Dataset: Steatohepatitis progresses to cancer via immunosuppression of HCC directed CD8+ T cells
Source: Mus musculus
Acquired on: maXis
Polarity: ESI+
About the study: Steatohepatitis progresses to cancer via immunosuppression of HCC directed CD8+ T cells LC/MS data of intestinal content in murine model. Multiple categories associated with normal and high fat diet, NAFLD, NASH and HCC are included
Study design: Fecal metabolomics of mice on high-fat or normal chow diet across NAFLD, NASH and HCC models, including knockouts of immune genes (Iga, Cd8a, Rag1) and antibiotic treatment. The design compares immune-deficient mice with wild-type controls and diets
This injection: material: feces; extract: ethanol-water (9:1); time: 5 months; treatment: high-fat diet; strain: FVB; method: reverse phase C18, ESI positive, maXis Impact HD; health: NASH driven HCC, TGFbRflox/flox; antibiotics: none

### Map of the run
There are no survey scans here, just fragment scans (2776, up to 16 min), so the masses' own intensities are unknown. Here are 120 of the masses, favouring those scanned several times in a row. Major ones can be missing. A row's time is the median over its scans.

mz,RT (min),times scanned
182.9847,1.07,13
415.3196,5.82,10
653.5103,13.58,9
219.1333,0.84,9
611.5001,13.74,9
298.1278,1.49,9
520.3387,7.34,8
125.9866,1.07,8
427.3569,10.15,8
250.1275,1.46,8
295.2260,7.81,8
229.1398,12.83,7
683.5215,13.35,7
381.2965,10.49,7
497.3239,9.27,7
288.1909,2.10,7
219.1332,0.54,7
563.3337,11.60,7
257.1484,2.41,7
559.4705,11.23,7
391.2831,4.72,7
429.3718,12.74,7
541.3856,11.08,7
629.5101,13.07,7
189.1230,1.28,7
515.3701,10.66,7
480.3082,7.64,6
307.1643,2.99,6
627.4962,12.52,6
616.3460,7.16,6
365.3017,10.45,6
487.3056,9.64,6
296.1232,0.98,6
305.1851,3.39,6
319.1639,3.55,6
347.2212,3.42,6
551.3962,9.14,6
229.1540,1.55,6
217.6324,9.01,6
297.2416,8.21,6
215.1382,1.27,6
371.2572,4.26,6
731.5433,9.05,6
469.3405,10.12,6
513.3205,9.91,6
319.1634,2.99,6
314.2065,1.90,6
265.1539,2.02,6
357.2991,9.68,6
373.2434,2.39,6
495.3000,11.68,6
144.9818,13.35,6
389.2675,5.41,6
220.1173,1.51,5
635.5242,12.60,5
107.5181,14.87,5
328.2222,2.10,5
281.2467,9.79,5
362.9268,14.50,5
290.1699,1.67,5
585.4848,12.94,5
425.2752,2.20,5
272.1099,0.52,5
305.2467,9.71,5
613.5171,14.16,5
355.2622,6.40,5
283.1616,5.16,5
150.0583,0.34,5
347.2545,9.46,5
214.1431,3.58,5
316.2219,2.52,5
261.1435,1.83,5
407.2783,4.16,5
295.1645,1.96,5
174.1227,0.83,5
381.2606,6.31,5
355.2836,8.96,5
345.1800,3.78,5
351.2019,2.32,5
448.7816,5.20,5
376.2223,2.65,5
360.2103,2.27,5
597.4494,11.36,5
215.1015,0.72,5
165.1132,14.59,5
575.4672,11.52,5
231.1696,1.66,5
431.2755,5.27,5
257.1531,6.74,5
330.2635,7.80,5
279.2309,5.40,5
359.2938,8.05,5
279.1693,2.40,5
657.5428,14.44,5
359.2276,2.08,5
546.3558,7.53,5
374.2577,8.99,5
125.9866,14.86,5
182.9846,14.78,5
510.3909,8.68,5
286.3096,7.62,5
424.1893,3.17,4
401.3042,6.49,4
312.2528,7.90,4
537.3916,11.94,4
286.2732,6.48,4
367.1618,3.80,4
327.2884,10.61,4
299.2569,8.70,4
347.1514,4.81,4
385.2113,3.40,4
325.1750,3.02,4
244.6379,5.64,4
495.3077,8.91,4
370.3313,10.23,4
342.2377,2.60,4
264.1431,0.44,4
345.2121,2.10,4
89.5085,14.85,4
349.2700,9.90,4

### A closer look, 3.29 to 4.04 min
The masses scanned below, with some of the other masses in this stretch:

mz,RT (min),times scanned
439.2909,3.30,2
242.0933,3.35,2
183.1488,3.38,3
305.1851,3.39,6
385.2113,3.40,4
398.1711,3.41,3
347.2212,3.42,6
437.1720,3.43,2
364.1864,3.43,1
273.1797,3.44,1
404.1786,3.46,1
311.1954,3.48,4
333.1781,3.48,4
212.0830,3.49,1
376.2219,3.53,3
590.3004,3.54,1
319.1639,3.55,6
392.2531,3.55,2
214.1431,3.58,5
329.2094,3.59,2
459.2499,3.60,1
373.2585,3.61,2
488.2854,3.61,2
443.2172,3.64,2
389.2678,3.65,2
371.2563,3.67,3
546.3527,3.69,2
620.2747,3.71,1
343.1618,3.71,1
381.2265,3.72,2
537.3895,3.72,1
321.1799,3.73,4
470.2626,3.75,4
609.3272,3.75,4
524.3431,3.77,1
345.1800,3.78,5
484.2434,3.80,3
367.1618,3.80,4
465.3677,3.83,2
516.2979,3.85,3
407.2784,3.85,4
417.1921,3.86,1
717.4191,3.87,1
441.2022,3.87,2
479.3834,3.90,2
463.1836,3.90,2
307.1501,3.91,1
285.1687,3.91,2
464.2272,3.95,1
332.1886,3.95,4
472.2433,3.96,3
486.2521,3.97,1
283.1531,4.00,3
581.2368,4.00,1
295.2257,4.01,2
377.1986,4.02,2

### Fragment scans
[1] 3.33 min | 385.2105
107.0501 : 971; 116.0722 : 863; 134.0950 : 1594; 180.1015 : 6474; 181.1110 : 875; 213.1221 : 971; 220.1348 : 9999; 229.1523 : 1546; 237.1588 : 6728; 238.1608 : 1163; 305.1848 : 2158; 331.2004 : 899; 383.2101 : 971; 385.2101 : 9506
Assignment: Ion formula probably C22H29N2O4+.
Peaks: m/z 180.1015 C10H14NO2+ | m/z 213.1221 C10H17N2O3+ | m/z 237.1588 C13H21N2O2+ | m/z 305.1848 C17H25N2O3+ (loss of C5H4O) | m/z 331.2004 C19H27N2O3+ (loss of C3H2O) | m/z 385.2101 C22H29N2O4+ precursor

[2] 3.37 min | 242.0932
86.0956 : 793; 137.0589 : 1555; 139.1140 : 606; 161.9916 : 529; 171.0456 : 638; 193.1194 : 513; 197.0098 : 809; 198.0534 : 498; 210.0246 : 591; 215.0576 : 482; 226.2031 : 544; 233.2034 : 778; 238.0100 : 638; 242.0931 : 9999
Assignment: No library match. No confident formula. Fragments with one fitting formula: 86.0956 C5H12N+. Often a marker: 86.0956 (leucine or isoleucine immonium); isomers are possible.

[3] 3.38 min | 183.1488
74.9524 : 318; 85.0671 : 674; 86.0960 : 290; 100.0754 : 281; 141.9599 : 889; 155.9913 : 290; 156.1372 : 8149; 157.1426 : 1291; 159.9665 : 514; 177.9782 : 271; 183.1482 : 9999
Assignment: Likely formula C10H18N2O ([M+H]+, ion C10H19N2O+). This scan alone may not settle the call.
Peaks: m/z 156.1372 C9H18NO+ (loss of HCN) | m/z 183.1482 C10H19N2O+ precursor

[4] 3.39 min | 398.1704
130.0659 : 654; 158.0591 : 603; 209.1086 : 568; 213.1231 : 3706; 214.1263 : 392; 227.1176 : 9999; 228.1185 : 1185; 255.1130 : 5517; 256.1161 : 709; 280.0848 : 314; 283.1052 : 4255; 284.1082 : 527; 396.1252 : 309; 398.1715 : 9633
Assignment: Likely formula C21H23N3O5 ([M+H]+, ion C21H24N3O5+). Class: Carboxylic acids and derivatives. This scan alone may not settle the call.
Peaks: m/z 130.0659 C9H8N+ | m/z 158.0591 C10H8NO+ | m/z 213.1231 C10H17N2O3+ | m/z 227.1176 C14H15N2O+ | m/z 255.1130 C15H15N2O2+ | m/z 398.1715 C21H24N3O5+ precursor

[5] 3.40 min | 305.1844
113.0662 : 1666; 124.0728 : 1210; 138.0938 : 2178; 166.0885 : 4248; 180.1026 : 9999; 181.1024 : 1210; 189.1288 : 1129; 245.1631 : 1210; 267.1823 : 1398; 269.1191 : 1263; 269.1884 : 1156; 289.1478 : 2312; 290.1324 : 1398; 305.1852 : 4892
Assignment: Ion formula probably C17H25N2O3+. This scan alone may not settle the call.

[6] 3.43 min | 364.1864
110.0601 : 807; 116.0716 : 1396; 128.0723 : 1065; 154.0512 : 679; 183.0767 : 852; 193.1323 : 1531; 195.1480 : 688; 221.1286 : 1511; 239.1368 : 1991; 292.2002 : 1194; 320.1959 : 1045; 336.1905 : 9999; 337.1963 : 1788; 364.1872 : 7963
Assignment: Ion formula probably C18H26N3O5+. This scan alone may not settle the call.
Peaks: m/z 110.0601 C6H8NO+ | m/z 183.0767 C8H11N2O3+ | m/z 193.1323 C11H17N2O+ | m/z 195.1480 C11H19N2O+ | m/z 221.1286 C12H17N2O2+ | m/z 292.2002 C16H26N3O2+ (loss of C2O3) | m/z 320.1959 C17H26N3O3+ (loss of CO2) | m/z 336.1905 C17H26N3O4+ (loss of CO) | m/z 364.1872 C18H26N3O5+ precursor

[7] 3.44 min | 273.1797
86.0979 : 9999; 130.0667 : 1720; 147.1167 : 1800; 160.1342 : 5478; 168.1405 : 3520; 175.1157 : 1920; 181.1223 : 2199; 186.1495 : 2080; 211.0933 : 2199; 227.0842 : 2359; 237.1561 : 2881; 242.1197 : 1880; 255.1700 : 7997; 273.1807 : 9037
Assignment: Ion formula probably C13H25N2O4+. This scan alone may not settle the call.

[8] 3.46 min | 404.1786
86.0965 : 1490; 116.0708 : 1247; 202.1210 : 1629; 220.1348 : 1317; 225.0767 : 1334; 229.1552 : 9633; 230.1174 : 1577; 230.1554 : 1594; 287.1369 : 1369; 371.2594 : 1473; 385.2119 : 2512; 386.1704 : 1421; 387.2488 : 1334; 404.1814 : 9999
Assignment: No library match. No confident formula. Fragments with one fitting formula: 116.0708 C5H10NO2+, 86.0965 C5H12N+. Often a marker: 86.0965 (leucine or isoleucine immonium); isomers are possible.

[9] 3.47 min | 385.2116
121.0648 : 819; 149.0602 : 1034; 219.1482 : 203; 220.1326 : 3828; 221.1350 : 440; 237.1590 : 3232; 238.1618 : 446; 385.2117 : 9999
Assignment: The ion is C22H29N2O4+.
Peaks: m/z 121.0648 C8H9O+ | m/z 149.0602 C9H9O2+ | m/z 219.1482 C13H19N2O+ | m/z 220.1326 C13H18NO2+ | m/z 237.1590 C13H21N2O2+ | m/z 385.2117 C22H29N2O4+ precursor

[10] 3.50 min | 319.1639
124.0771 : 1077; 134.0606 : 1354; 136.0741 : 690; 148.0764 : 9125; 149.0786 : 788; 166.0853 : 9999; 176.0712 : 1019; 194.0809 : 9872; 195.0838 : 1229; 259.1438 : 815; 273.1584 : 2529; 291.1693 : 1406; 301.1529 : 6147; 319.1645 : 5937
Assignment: Likely formula C17H22N2O4 ([M+H]+, ion C17H23N2O4+).
Peaks: m/z 134.0606 C8H8NO+ | m/z 148.0764 C9H10NO+ | m/z 166.0853 C9H12NO2+ | m/z 176.0712 C10H10NO2+ | m/z 194.0809 C10H12NO3+ | m/z 259.1438 C15H19N2O2+ (loss of C2H4O2) | m/z 273.1584 C16H21N2O2+ (loss of CH2O2) | m/z 291.1693 C16H23N2O3+ (loss of CO) | m/z 301.1529 C17H21N2O3+ (loss of H2O) | m/z 319.1645 C17H23N2O4+ precursor

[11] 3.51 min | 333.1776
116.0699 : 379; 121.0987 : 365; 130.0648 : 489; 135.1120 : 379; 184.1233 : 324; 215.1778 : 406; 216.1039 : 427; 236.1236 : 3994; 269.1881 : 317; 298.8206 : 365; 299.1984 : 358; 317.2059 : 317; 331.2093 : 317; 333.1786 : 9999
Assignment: Ion formula probably C16H26N2NaO4+. This scan alone may not settle the call.

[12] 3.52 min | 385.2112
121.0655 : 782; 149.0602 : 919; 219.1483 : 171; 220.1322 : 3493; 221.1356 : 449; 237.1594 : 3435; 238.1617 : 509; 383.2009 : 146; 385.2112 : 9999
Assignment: The ion is C22H29N2O4+.
Peaks: m/z 121.0655 C8H9O+ | m/z 149.0602 C9H9O2+ | m/z 219.1483 C13H19N2O+ | m/z 220.1322 C13H18NO2+ | m/z 237.1594 C13H21N2O2+ | m/z 385.2112 C22H29N2O4+ precursor

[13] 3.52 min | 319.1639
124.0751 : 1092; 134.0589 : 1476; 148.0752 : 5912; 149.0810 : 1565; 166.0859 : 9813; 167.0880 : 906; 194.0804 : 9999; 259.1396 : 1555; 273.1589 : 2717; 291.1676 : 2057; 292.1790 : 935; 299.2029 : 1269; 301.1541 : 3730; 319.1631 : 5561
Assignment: Likely formula C17H22N2O4 ([M+H]+, ion C17H23N2O4+).
Peaks: m/z 124.0751 C7H10NO+ | m/z 134.0589 C8H8NO+ | m/z 148.0752 C9H10NO+ | m/z 166.0859 C9H12NO2+ | m/z 194.0804 C10H12NO3+ | m/z 273.1589 C16H21N2O2+ (loss of CH2O2) | m/z 301.1541 C17H21N2O3+ (loss of H2O) | m/z 319.1631 C17H23N2O4+ precursor

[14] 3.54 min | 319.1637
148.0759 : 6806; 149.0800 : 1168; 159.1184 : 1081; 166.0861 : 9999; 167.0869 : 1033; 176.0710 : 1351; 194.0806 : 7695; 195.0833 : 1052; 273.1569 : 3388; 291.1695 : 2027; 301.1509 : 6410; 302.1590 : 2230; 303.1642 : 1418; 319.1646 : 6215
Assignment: Likely formula C17H22N2O4 ([M+H]+, ion C17H23N2O4+).
Peaks: m/z 148.0759 C9H10NO+ | m/z 166.0861 C9H12NO2+ | m/z 176.0710 C10H10NO2+ | m/z 194.0806 C10H12NO3+ | m/z 291.1695 C16H23N2O3+ (loss of CO) | m/z 319.1646 C17H23N2O4+ precursor

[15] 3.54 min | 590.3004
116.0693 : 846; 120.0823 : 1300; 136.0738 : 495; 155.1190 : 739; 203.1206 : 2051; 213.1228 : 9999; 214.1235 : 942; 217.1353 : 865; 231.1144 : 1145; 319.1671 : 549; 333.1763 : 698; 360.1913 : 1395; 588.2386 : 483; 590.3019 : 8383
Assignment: Likely formula C29H43N5O6S ([M+H]+, ion C29H44N5O6S+). Class: Polypeptides. This scan alone may not settle the call.
Peaks: m/z 203.1206 C9H19N2OS+ | m/z 213.1228 C10H17N2O3+ | m/z 333.1763 C13H25N4O6+ | m/z 590.3019 C29H44N5O6S+ precursor
Candidates for C29H43N5O6S [M+H]+, with the chance of each: 0.16 CSCCC(NC(=O)C(N)C(C)C)C(=O)NC(Cc1ccccc1)C(=O)N1CCCC1C(=O)N1CCCC1C(=O)O (in silico) | 0.84 other

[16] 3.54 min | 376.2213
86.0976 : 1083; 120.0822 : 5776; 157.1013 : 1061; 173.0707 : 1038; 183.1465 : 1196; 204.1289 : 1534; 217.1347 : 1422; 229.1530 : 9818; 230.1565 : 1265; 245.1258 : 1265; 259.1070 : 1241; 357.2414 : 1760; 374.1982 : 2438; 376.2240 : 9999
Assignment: Ion formula probably C20H30N3O4+.

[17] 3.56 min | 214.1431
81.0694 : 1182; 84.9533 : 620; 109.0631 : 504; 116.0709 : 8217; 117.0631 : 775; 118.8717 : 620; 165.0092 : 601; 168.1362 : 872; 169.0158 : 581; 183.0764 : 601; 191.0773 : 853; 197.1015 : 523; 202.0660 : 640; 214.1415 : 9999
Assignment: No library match. Ranked ion formulas (unconfirmed): C11H20NO3+ 0.29. Fragments with one fitting formula: 116.0709 C5H10NO2+, 81.0694 C6H9+.

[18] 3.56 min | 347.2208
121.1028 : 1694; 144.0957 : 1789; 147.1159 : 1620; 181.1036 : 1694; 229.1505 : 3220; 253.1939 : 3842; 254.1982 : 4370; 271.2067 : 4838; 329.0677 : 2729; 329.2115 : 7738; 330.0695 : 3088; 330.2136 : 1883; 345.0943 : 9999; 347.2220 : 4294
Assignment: The ion is C21H31O4+. Much of the strong signal is not assigned to this ion.

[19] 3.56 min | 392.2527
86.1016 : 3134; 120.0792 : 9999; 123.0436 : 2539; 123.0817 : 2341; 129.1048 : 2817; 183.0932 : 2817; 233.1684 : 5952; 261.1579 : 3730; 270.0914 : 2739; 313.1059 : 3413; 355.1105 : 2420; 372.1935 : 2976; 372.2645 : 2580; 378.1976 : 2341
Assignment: The ion is C21H34N3O4+. This scan alone may not settle the call.

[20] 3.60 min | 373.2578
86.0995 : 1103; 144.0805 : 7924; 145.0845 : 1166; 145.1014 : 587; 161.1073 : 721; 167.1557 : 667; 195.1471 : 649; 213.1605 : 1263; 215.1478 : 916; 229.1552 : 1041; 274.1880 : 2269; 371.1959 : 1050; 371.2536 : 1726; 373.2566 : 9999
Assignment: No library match. No confident formula. Fragments with one fitting formula: 161.1073 C10H13N2+, 145.1014 C11H13+, 144.0805 C10H10N+.

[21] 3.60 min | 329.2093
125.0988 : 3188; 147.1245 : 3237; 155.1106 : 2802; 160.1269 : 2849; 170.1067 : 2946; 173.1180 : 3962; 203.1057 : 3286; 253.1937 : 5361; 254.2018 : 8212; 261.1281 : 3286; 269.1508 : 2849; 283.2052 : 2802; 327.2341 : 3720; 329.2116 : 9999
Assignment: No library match. No confident formula. Mass differences fit CH2O2 to 283.2052. Fragments with one fitting formula: 147.1245 C5H15N4O+.

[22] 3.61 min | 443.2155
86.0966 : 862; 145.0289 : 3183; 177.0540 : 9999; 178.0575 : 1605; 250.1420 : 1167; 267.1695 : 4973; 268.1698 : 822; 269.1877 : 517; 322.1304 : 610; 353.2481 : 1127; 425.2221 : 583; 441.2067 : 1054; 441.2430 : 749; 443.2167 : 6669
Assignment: The ion is C24H31N2O6+. Class: Cinnamic acids and derivatives.
Peaks: m/z 86.0966 C5H12N+ | m/z 145.0289 C9H5O2+ | m/z 177.0540 C10H9O3+ | m/z 267.1695 C14H23N2O3+ | m/z 268.1698 C18H22NO+ | m/z 443.2167 C24H31N2O6+ precursor

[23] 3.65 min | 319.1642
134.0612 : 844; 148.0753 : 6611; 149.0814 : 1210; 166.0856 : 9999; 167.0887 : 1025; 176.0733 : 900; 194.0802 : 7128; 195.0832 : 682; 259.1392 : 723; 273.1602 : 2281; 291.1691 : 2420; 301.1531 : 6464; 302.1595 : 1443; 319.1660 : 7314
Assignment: Likely formula C17H22N2O4 ([M+H]+, ion C17H23N2O4+).
Peaks: m/z 148.0753 C9H10NO+ | m/z 166.0856 C9H12NO2+ | m/z 194.0802 C10H12NO3+ | m/z 273.1602 C16H21N2O2+ (loss of CH2O2) | m/z 291.1691 C16H23N2O3+ (loss of CO) | m/z 301.1531 C17H21N2O3+ (loss of H2O) | m/z 319.1660 C17H23N2O4+ precursor

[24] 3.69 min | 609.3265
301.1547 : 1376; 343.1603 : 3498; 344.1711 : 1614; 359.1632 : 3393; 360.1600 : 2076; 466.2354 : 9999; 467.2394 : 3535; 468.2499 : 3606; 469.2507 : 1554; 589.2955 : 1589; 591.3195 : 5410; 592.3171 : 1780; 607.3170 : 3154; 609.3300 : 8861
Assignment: Likely formula C33H44N4O7 ([M+H]+, ion C33H45N4O7+). Class: Tetrapyrroles and derivatives.
Peaks: m/z 301.1547 C17H21N2O3+ | m/z 343.1603 C14H23N4O6+ | m/z 344.1711 C16H26NO7+ | m/z 359.1632 C24H23O3+ | m/z 360.1600 C23H22NO3+ | m/z 466.2354 C31H32NO3+ | m/z 468.2499 C26H34N3O5+ | m/z 591.3195 C33H43N4O6+ (loss of H2O) | m/z 609.3300 C33H45N4O7+ precursor

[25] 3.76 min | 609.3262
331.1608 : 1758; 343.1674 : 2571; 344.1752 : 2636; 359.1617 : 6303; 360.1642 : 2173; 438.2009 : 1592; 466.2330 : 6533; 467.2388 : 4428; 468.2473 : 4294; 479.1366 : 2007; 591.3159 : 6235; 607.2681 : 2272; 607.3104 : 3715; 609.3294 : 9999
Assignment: Likely formula C33H44N4O7 ([M+H]+, ion C33H45N4O7+). Class: Tetrapyrroles and derivatives.
Peaks: m/z 331.1608 C13H23N4O6+ | m/z 344.1752 C22H22N3O+ | m/z 359.1617 C22H21N3O2+• | m/z 438.2009 C24H28N3O5+ | m/z 466.2330 C26H32N3O5+ | m/z 467.2388 C26H33N3O5+• | m/z 468.2473 C26H34N3O5+ | m/z 591.3159 C33H43N4O6+ (loss of H2O) | m/z 609.3294 C33H45N4O7+ precursor

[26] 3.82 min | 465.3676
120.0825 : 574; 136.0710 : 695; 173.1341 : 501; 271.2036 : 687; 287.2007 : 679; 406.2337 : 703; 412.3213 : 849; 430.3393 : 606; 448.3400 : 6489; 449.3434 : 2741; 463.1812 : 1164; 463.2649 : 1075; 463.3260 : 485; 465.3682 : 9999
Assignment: The ion is C27H49N2O4+.

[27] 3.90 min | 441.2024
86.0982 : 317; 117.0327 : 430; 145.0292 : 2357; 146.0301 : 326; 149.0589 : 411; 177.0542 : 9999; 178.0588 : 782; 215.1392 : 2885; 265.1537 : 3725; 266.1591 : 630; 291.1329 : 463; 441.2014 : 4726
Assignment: Level 3: C24H28N2O6 | [M+H]+ | Diferuloyl putrescine or isomer | COc1cc(C=CC(=O)NCCCCNC(=O)C=Cc2ccc(O)c(OC)c2)ccc1O. (Benzenoids / Phenols).
Peaks: m/z 117.0327 C8H5O+ | m/z 149.0589 C9H9O2+ | m/z 177.0542 C10H9O3+ | m/z 265.1537 C14H21N2O3+ | m/z 441.2014 C24H29N2O6+ precursor

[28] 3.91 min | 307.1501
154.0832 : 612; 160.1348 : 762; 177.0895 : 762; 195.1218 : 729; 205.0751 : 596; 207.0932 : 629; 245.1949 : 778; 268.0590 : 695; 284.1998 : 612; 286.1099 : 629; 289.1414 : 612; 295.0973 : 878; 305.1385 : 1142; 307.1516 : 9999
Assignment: Ion formula probably C15H24NaO5+. Another ion of the same compound would help confirm this.

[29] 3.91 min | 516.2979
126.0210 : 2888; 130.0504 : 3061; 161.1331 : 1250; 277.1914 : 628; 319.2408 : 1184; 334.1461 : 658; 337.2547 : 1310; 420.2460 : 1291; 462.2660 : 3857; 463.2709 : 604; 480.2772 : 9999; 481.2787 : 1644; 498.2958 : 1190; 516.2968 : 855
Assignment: [M+H]+ of C26H45NO7S. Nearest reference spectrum taurohyocholic acid, CC(CCC(=O)NCCS(=O)(=O)O)C1CCC2C3C(O)C(O)C4CC(O)CCC4(C)C3CCC12C; the fit is partial, so an isomer is as likely. Belongs to Steroids and steroid derivatives.
Peaks: m/z 126.0210 C2H8NO3S+ | m/z 319.2408 C24H31+ | m/z 337.2547 C21H37OS+ | m/z 462.2660 C26H40NO4S+ (loss of 3 H2O) | m/z 480.2772 C26H42NO5S+ (loss of 2 H2O) | m/z 516.2968 C26H46NO7S+ precursor

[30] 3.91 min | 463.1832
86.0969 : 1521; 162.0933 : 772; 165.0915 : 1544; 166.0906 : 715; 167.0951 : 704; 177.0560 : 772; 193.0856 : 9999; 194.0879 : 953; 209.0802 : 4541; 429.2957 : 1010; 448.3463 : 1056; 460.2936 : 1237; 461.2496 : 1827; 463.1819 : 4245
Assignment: Comes out with scan 27, and together they fit one molecule, C24H28N2O6, as [M+H]+ there and [M+Na]+ here. Likely Diferuloyl putrescine, COc1cc(C=CC(=O)NCCCCNC(=O)C=Cc2ccc(O)c(OC)c2)ccc1O (C24H28N2O6, [M+Na]+). Class: Cinnamic acids and derivatives. Another ion of the same compound would help confirm this.
Peaks: m/z 86.0969 C5H12N+ | m/z 165.0915 C10H13O2+ | m/z 193.0856 C11H13O3+ | m/z 209.0802 C11H13O4+ | m/z 463.1819 C24H28N2NaO6+ precursor

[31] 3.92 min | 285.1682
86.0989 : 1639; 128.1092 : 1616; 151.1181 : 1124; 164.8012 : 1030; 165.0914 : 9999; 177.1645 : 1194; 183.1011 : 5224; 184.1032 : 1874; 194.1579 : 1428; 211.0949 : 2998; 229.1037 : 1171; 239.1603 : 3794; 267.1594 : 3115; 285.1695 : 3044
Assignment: The ion is C15H25O5+.
Peaks: m/z 165.0914 C10H13O2+ | m/z 177.1645 C13H21+ | m/z 183.1011 C10H15O3+ | m/z 267.1594 C15H23O4+ (loss of H2O) | m/z 285.1695 C15H25O5+ precursor

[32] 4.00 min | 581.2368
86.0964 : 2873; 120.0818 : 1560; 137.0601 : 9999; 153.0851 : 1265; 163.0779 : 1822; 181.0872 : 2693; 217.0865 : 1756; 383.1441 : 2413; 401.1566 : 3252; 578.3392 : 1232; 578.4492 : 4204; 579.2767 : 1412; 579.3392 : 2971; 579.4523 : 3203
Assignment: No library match. No confident formula. Fragments with one fitting formula: 137.0601 C8H9O2+, 86.0964 C5H12N+. Often a marker: 86.0964 (leucine or isoleucine immonium); isomers are possible.

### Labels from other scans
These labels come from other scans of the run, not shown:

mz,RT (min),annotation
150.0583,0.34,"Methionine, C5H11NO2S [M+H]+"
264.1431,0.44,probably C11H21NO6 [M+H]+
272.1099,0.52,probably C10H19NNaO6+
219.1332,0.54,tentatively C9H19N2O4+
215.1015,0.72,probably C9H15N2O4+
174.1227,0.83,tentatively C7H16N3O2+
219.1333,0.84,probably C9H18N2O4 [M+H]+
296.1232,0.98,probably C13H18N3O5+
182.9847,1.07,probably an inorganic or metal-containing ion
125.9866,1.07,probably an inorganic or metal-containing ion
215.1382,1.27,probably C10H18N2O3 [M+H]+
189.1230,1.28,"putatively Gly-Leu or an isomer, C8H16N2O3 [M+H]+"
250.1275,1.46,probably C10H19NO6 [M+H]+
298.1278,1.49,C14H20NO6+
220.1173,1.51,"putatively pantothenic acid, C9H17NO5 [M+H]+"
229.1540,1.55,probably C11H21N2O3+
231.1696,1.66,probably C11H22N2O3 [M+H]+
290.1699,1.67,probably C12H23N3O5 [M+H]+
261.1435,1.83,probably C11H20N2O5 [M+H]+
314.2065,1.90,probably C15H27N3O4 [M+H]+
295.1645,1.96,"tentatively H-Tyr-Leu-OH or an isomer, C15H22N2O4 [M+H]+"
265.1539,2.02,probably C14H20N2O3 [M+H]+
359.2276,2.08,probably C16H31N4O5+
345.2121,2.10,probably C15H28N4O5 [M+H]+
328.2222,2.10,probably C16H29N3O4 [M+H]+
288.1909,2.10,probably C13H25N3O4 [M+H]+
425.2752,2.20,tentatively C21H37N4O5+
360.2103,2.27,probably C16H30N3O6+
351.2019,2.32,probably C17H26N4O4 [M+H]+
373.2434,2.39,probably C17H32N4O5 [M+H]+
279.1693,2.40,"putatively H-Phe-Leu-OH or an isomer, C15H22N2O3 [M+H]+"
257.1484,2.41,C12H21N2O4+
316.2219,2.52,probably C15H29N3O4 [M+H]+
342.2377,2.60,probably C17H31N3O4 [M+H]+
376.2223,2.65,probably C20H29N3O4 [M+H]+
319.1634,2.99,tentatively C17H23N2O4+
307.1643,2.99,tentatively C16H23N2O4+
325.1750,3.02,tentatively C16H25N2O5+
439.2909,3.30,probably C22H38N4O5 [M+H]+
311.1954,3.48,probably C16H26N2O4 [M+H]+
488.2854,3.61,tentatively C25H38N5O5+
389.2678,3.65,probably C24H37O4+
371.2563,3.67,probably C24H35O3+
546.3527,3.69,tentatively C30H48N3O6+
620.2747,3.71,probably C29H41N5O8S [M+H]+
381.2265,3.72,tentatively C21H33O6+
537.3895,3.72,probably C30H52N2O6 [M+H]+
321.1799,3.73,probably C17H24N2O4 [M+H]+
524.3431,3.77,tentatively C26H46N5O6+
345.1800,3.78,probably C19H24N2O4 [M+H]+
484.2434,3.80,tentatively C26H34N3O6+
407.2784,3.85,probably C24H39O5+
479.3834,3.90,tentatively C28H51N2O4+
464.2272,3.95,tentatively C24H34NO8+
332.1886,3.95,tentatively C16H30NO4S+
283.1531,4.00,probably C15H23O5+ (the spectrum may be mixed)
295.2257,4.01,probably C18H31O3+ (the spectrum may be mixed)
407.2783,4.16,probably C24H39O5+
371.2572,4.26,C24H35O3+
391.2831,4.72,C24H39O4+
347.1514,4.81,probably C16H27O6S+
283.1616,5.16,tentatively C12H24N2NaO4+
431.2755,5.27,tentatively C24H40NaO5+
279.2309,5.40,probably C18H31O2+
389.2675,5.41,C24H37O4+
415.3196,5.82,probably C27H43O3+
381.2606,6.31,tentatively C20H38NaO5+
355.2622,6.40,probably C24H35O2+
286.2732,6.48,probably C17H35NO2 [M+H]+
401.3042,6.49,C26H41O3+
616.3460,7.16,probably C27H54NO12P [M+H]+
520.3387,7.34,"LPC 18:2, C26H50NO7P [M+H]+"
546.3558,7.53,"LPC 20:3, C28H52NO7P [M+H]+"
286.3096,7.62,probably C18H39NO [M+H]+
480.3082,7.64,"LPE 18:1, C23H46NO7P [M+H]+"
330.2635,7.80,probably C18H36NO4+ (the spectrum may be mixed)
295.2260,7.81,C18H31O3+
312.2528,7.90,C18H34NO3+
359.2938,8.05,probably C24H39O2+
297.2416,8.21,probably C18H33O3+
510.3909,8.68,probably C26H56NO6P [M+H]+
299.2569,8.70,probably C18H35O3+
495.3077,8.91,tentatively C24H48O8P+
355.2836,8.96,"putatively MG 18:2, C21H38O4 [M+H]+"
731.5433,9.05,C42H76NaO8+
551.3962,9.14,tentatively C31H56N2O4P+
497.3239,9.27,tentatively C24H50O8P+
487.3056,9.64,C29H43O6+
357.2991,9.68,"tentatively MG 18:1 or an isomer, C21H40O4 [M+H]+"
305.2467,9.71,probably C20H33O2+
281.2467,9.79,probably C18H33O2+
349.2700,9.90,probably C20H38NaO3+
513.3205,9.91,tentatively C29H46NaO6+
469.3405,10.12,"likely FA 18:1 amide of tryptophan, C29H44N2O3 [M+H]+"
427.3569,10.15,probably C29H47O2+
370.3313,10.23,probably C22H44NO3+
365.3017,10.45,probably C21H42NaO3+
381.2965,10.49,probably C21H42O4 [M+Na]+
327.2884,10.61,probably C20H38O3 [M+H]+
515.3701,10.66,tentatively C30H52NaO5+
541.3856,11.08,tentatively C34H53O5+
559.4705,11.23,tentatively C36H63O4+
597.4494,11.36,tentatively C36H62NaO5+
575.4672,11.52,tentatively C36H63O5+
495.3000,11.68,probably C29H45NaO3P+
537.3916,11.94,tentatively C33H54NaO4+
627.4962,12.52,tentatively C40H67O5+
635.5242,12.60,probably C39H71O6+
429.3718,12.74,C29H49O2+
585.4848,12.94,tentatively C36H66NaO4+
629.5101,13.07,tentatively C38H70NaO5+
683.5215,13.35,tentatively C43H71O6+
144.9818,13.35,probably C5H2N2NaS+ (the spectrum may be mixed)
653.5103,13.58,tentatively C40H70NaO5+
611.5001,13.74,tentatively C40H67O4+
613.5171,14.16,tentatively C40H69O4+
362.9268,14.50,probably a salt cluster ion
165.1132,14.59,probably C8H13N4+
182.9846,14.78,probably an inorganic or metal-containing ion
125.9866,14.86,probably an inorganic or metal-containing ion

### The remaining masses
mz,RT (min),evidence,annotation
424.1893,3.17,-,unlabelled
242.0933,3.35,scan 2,unlabelled
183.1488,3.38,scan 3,probably C10H18N2O [M+H]+
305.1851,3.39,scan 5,tentatively C17H25N2O3+
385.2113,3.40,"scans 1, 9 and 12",tentatively C22H29N2O4+
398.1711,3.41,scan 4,probably C21H23N3O5 [M+H]+
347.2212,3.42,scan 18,probably C21H31O4+ (the spectrum may be mixed)
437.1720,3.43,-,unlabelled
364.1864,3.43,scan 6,tentatively C18H26N3O5+
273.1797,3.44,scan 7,tentatively C13H25N2O4+
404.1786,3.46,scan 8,unlabelled
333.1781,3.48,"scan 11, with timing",probably [M+Na]+ of the molecule that gives 311.1954 (C16H26N2O4)
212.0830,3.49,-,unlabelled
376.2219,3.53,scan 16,tentatively C20H30N3O4+
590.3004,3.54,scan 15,probably C29H43N5O6S [M+H]+
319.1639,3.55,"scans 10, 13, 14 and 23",probably C17H22N2O4 [M+H]+
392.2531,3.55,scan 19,probably C21H34N3O4+
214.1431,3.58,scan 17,unlabelled
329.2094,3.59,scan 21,unlabelled
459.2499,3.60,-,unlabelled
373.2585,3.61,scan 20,unlabelled
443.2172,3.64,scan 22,C24H31N2O6+
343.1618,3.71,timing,probably [M+Na]+ of the molecule that gives 321.1799 (C17H24N2O4)
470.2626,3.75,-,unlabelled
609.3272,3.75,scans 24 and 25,probably C33H44N4O7 [M+H]+
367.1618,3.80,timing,probably [M+Na]+ of the molecule that gives 345.1800 (C19H24N2O4)
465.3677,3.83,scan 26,probably C27H49N2O4+
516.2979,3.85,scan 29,"tentatively taurohyocholic acid or an isomer, C26H45NO7S [M+H]+"
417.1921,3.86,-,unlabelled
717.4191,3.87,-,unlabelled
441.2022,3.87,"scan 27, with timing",probably [M+H]+ of the molecule that gives 463.1836 (likely Diferuloyl putrescine)
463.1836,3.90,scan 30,"likely Diferuloyl putrescine, C24H28N2O6 [M+Na]+"
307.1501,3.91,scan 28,tentatively C15H24NaO5+
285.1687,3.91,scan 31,C15H25O5+
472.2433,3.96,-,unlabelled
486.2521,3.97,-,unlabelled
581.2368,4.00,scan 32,unlabelled
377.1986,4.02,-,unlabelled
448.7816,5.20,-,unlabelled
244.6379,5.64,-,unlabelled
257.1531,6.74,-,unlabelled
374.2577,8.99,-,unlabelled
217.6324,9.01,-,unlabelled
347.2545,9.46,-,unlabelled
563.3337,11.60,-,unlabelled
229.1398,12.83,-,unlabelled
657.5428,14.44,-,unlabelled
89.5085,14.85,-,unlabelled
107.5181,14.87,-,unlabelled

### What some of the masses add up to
- At 3.48 min, 2 masses probably come from one molecule, C16H26N2O4: 311.1954 [M+H]+ and 333.1781 [M+Na]+.
- At 3.73 min, 2 masses probably come from one molecule, C17H24N2O4: 321.1799 [M+H]+ and 343.1618 [M+Na]+.
- At 3.78 min, 2 masses probably come from one molecule, C19H24N2O4: 345.1800 [M+H]+ and 367.1618 [M+Na]+.
- At 3.90 min, 2 masses probably come from one molecule, likely Diferuloyl putrescine (C24H28N2O6): 463.1836 [M+Na]+ and 441.2022 [M+H]+.